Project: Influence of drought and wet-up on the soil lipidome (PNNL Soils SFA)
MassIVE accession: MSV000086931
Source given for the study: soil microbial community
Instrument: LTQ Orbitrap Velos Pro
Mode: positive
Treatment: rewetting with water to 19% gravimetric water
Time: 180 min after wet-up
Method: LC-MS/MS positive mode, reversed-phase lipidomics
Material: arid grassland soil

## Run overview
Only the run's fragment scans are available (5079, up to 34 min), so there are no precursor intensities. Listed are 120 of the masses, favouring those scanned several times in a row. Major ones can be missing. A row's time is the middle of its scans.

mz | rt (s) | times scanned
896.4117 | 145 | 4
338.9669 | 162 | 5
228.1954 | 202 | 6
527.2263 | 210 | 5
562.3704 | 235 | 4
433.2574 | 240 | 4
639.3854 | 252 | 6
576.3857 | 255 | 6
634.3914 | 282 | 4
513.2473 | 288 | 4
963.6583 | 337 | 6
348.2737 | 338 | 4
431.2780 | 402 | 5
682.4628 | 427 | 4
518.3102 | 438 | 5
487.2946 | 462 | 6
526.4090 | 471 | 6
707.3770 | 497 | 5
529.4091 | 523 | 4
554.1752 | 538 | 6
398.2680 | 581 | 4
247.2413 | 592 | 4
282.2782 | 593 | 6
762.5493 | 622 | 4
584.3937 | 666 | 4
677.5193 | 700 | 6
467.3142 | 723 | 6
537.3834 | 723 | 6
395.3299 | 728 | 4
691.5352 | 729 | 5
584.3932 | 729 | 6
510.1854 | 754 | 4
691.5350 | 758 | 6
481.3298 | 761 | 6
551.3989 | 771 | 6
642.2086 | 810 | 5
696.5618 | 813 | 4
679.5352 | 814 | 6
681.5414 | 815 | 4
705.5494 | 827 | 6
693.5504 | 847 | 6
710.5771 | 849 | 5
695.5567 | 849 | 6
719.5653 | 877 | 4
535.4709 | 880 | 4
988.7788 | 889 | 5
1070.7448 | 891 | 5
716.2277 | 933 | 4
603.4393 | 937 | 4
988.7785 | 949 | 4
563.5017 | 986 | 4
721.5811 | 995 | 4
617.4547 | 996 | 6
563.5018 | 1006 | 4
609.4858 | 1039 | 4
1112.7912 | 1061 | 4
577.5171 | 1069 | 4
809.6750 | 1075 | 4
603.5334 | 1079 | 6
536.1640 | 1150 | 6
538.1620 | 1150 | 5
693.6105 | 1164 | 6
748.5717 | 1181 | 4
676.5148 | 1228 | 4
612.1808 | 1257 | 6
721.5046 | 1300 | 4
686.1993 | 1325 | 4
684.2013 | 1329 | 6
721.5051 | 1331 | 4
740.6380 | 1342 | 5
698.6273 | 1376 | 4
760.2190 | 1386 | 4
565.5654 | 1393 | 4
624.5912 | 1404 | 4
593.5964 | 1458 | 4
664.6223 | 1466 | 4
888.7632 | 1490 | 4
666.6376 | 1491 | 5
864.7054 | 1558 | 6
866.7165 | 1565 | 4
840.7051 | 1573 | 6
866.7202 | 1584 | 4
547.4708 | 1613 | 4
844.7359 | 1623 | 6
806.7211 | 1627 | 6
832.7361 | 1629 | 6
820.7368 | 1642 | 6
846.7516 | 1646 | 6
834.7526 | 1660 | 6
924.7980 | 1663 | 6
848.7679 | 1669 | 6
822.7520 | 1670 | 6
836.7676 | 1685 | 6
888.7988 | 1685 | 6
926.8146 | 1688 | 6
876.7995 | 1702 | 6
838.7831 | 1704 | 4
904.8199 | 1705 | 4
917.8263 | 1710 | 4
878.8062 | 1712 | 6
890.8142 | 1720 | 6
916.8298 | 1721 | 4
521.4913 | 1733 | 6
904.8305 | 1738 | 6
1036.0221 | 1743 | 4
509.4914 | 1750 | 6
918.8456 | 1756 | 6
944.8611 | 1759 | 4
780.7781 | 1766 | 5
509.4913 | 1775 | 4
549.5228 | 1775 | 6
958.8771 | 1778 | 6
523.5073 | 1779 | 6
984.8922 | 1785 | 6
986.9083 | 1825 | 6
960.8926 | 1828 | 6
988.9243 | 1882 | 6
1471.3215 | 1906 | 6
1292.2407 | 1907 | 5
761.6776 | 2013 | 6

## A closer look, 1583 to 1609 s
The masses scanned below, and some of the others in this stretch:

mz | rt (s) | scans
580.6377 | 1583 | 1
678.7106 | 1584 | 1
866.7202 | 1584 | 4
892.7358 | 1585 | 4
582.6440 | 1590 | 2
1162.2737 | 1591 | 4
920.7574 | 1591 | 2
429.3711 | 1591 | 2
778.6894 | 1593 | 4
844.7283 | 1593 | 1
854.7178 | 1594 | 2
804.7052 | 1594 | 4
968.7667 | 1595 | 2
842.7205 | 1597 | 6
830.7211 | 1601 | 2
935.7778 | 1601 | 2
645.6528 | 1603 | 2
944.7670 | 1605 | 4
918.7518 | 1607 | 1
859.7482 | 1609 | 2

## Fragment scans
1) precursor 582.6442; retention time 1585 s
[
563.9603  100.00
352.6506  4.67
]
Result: Reads as inorganic or metal-containing ion. This scan alone may not settle the call. Confidence 0.78.

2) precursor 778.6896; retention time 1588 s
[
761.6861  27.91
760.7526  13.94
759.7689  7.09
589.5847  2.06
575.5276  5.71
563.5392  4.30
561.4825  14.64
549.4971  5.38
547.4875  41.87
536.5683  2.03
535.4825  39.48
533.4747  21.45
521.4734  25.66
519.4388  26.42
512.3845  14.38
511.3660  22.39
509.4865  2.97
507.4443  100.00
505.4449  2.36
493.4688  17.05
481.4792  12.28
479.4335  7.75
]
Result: Tentative composition C48H92NO6+.

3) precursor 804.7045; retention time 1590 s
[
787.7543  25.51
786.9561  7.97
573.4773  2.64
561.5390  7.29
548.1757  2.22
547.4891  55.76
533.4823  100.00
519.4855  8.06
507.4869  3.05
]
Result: Composition C50H94NO6+; not identified further. This scan alone may not settle the call.

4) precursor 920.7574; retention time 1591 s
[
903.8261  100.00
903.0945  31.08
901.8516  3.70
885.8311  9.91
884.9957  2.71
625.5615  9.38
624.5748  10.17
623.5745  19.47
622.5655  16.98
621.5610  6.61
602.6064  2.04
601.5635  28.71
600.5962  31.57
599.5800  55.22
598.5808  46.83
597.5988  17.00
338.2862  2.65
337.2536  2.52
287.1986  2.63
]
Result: Tentative composition C59H100NO6+. What was isolated is the M+2 isotope of that ion.

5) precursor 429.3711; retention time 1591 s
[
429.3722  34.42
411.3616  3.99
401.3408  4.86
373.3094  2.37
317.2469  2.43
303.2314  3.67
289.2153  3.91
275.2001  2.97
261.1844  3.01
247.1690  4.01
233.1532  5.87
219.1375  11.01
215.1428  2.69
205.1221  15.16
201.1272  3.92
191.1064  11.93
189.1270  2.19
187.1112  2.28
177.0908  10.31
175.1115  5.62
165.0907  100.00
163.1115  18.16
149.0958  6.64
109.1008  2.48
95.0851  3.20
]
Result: Composition C29H49O2+; not identified further. Confidence 0.99. Class: Prenol lipids.
Assigned peaks: 429.3722: precursor; 401.3408: C27H45O2+; 247.1690: C16H23O2+; 233.1532: C15H21O2+; 219.1375: C14H19O2+; 205.1221: C13H17O2+; 191.1064: C12H15O2+; 177.0908: C11H13O2+; 175.1115: C12H15O+; 165.0907: C10H13O2+; 163.1115: C11H15O+; 149.0958: C10H13O+

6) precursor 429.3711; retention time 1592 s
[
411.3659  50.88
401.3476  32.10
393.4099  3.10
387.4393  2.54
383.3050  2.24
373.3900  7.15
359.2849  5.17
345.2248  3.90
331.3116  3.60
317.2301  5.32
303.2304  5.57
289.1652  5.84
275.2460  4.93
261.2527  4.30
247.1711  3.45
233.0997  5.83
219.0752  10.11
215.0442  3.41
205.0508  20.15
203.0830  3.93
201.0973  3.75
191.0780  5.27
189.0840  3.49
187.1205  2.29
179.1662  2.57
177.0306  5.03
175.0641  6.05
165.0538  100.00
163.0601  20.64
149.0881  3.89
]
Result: Composition C29H49O2+; not identified further. This scan alone may not settle the call. Much of the strong signal is not assigned to this ion.

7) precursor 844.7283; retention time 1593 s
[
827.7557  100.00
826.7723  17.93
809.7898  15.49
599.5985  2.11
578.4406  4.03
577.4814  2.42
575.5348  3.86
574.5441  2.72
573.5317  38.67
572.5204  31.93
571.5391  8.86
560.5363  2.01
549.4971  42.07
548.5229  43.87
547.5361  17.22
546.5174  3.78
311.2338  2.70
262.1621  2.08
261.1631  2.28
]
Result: Composition C53H96NO6+; not identified further. What was isolated is the M+2 isotope of that ion.

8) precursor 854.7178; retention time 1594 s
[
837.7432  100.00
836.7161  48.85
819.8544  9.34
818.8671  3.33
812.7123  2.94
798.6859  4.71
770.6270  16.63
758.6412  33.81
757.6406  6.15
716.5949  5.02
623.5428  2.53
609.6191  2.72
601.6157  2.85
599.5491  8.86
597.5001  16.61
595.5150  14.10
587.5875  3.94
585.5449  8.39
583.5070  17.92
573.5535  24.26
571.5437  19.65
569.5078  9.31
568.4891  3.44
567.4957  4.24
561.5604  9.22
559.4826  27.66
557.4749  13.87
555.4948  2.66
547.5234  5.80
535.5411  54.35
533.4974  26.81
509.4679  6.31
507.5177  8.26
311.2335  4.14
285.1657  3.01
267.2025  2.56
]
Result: Tentative composition C54H96NO6+. This scan alone may not settle the call.

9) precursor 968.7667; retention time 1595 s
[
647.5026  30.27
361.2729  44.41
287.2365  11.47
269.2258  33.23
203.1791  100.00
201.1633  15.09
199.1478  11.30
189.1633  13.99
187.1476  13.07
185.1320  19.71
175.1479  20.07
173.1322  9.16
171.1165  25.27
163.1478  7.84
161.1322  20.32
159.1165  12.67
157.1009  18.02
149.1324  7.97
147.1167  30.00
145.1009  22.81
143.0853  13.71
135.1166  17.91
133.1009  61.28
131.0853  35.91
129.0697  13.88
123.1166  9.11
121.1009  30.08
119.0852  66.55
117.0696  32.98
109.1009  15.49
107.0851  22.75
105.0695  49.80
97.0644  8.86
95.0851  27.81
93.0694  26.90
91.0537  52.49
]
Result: Lipid: TG 60:12 (C63H98O6, [M+NH4]+).
Assigned peaks: 647.5026: C43H67O4+; 361.2729: C23H37O3+; 287.2365: C20H31O+; 269.2258: C20H29+; 203.1791: C15H23+; 201.1633: C15H21+; 199.1478: C15H19+; 189.1633: C14H21+; 187.1476: C14H19+; 185.1320: C14H17+; 175.1479: C13H19+; 173.1322: C13H17+; 171.1165: C13H15+; 163.1478: C12H19+; 161.1322: C12H17+; 159.1165: C12H15+; 157.1009: C12H13+; 149.1324: C11H17+; 147.1167: C11H15+; 145.1009: C11H13+; 143.0853: C11H11+; 135.1166: C10H15+; 133.1009: C10H13+; 131.0853: C10H11+; 129.0697: C10H9+; 123.1166: C9H15+; 121.1009: C9H13+; 119.0852: C9H11+; 117.0696: C9H9+; 109.1009: C8H13+; 107.0851: C8H11+; 105.0695: C8H9+; 97.0644: C6H9O+; 95.0851: C7H11+; 93.0694: C7H9+; 91.0537: C7H7+

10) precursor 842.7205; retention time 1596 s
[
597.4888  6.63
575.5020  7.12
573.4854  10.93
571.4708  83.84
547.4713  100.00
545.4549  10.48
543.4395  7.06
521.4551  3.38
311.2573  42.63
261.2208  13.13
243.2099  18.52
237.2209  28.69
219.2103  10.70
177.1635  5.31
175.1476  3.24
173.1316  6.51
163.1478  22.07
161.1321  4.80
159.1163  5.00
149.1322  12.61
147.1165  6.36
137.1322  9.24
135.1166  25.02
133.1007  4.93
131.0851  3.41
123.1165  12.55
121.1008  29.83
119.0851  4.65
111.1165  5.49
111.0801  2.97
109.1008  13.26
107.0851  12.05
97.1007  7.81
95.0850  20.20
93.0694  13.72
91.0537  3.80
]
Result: [M+NH4]+ of TG 50:5, C53H92O6 (rule-based lipid annotation).
Assigned peaks: 575.5020: C37H67O4+; 573.4854: C37H65O4+; 571.4708: C37H63O4+; 547.4713: C35H63O4+; 545.4549: C35H61O4+; 543.4395: C35H59O4+; 311.2573: C19H35O3+; 261.2208: C18H29O+; 243.2099: C18H27+; 237.2209: C16H29O+; 219.2103: C16H27+; 177.1635: C13H21+; 173.1316: C13H17+; 163.1478: C12H19+; 161.1321: C12H17+; 159.1163: C12H15+; 149.1322: C11H17+; 147.1165: C11H15+; 137.1322: C10H17+; 135.1166: C10H15+; 133.1007: C10H13+; 123.1165: C9H15+; 121.1008: C9H13+; 119.0851: C9H11+; 111.1165: C8H15+; 109.1008: C8H13+; 107.0851: C8H11+; 97.1007: C7H13+; 95.0850: C7H11+; 93.0694: C7H9+

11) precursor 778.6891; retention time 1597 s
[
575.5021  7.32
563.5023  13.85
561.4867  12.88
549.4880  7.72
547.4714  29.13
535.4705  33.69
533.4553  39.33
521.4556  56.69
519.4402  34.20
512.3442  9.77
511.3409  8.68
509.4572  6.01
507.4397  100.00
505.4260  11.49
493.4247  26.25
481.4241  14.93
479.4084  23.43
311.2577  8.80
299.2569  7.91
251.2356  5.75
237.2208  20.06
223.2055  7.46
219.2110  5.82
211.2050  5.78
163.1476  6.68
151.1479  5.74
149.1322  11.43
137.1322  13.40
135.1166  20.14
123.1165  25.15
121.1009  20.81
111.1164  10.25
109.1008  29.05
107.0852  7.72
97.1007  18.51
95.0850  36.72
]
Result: Lipid: TG 45:2 (C48H88O6, [M+NH4]+).
Assigned peaks: 575.5021: C37H67O4+; 563.5023: C36H67O4+; 561.4867: C36H65O4+; 549.4880: C35H65O4+; 547.4714: C35H63O4+; 535.4705: C34H63O4+; 533.4553: C34H61O4+; 521.4556: C33H61O4+; 519.4402: C33H59O4+; 509.4572: C32H61O4+; 507.4397: C32H59O4+; 505.4260: C32H57O4+; 493.4247: C31H57O4+; 481.4241: C30H57O4+; 479.4084: C30H55O4+; 311.2577: C19H35O3+; 299.2569: C18H35O3+; 251.2356: C17H31O+; 237.2208: C16H29O+; 223.2055: C15H27O+; 219.2110: C16H27+; 211.2050: C14H27O+; 163.1476: C12H19+; 151.1479: C11H19+; 149.1322: C11H17+; 137.1322: C10H17+; 135.1166: C10H15+; 123.1165: C9H15+; 121.1009: C9H13+; 111.1164: C8H15+; 109.1008: C8H13+; 107.0852: C8H11+; 97.1007: C7H13+; 95.0850: C7H11+

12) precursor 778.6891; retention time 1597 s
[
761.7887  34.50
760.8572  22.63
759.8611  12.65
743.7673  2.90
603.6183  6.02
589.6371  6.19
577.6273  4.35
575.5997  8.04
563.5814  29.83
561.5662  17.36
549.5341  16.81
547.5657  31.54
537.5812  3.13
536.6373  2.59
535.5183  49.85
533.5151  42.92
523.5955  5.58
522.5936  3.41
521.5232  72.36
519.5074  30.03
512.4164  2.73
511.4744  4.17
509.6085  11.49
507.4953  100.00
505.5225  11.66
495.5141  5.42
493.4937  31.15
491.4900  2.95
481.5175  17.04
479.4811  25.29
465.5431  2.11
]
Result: Tentative composition C48H92NO6+. This scan alone may not settle the call.

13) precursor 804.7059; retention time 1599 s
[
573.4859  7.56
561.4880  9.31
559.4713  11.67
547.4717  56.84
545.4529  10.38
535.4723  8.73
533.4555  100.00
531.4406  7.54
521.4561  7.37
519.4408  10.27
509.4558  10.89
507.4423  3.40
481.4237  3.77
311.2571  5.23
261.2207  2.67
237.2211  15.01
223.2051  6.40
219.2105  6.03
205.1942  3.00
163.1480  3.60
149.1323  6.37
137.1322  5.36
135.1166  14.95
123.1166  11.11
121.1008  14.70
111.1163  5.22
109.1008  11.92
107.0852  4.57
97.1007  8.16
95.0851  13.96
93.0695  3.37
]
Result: [M+NH4]+ of TG 47:3, C50H90O6 (rule-based lipid annotation).
Assigned peaks: 573.4859: C37H65O4+; 561.4880: C36H65O4+; 559.4713: C36H63O4+; 547.4717: C35H63O4+; 545.4529: C35H61O4+; 535.4723: C34H63O4+; 533.4555: C34H61O4+; 531.4406: C34H59O4+; 521.4561: C33H61O4+; 519.4408: C33H59O4+; 509.4558: C32H61O4+; 311.2571: C19H35O3+; 237.2211: C16H29O+; 223.2051: C15H27O+; 219.2105: C16H27+; 149.1323: C11H17+; 137.1322: C10H17+; 135.1166: C10H15+; 123.1166: C9H15+; 121.1008: C9H13+; 111.1163: C8H15+; 109.1008: C8H13+; 107.0852: C8H11+; 97.1007: C7H13+; 95.0851: C7H11+

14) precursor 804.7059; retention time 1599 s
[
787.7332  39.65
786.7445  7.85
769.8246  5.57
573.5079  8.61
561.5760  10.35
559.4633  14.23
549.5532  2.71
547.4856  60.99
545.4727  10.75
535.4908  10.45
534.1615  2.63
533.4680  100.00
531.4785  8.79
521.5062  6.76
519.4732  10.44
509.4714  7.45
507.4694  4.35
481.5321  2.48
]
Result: Composition C50H94NO6+; not identified further. This scan alone may not settle the call.

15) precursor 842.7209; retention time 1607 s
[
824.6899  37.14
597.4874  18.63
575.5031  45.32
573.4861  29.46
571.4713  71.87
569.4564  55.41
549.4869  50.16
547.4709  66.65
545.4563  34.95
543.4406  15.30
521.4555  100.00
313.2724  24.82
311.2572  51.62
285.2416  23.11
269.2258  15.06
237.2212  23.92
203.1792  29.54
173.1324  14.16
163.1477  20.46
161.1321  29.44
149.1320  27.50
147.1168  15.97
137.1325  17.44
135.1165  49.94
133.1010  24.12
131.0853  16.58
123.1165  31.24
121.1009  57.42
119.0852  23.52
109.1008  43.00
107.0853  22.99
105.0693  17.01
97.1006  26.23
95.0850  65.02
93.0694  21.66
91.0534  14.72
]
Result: Lipid: TG 50:5 (C53H92O6, [M+NH4]+).
Assigned peaks: 824.6899: C53H92O6+•; 597.4874: C39H65O4+; 575.5031: C37H67O4+; 573.4861: C37H65O4+; 571.4713: C37H63O4+; 569.4564: C37H61O4+; 549.4869: C35H65O4+; 547.4709: C35H63O4+; 545.4563: C35H61O4+; 543.4406: C35H59O4+; 521.4555: C33H61O4+; 313.2724: C19H37O3+; 311.2572: C19H35O3+; 285.2416: C17H33O3+; 269.2258: C20H29+; 237.2212: C16H29O+; 203.1792: C15H23+; 173.1324: C13H17+; 163.1477: C12H19+; 161.1321: C12H17+; 149.1320: C11H17+; 147.1168: C11H15+; 137.1325: C10H17+; 135.1165: C10H15+; 133.1010: C10H13+; 131.0853: C10H11+; 123.1165: C9H15+; 121.1009: C9H13+; 119.0852: C9H11+; 109.1008: C8H13+; 107.0853: C8H11+; 105.0693: C8H9+; 97.1006: C7H13+; 95.0850: C7H11+; 93.0694: C7H9+; 91.0534: C7H7+

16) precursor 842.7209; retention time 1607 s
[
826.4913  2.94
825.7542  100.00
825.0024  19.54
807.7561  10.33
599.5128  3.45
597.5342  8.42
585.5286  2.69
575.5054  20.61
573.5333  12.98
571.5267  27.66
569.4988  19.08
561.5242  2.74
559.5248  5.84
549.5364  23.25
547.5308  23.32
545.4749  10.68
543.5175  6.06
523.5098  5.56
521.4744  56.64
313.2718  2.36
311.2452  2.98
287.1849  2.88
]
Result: Tentative composition C53H96NO6+.

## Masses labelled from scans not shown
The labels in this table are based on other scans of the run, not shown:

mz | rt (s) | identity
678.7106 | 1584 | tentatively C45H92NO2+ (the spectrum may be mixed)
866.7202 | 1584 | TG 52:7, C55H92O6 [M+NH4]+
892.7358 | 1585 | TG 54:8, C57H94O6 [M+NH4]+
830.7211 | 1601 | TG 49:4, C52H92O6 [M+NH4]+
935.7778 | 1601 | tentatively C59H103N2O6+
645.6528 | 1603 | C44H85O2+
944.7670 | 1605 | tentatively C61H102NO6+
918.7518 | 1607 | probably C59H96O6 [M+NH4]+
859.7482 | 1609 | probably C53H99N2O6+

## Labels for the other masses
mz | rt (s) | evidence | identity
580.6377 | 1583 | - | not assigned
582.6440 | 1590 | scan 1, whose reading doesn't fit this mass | not assigned
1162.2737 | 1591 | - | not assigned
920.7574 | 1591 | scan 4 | perhaps an isotope peak of C59H100NO6+
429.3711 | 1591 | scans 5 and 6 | C29H49O2+
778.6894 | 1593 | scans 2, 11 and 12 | TG 45:2, C48H88O6 [M+NH4]+
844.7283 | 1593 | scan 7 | perhaps an isotope peak of C53H96NO6+
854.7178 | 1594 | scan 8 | tentatively C54H96NO6+
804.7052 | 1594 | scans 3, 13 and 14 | TG 47:3, C50H90O6 [M+NH4]+
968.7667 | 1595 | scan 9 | TG 60:12, C63H98O6 [M+NH4]+
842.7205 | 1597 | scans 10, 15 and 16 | TG 50:5, C53H92O6 [M+NH4]+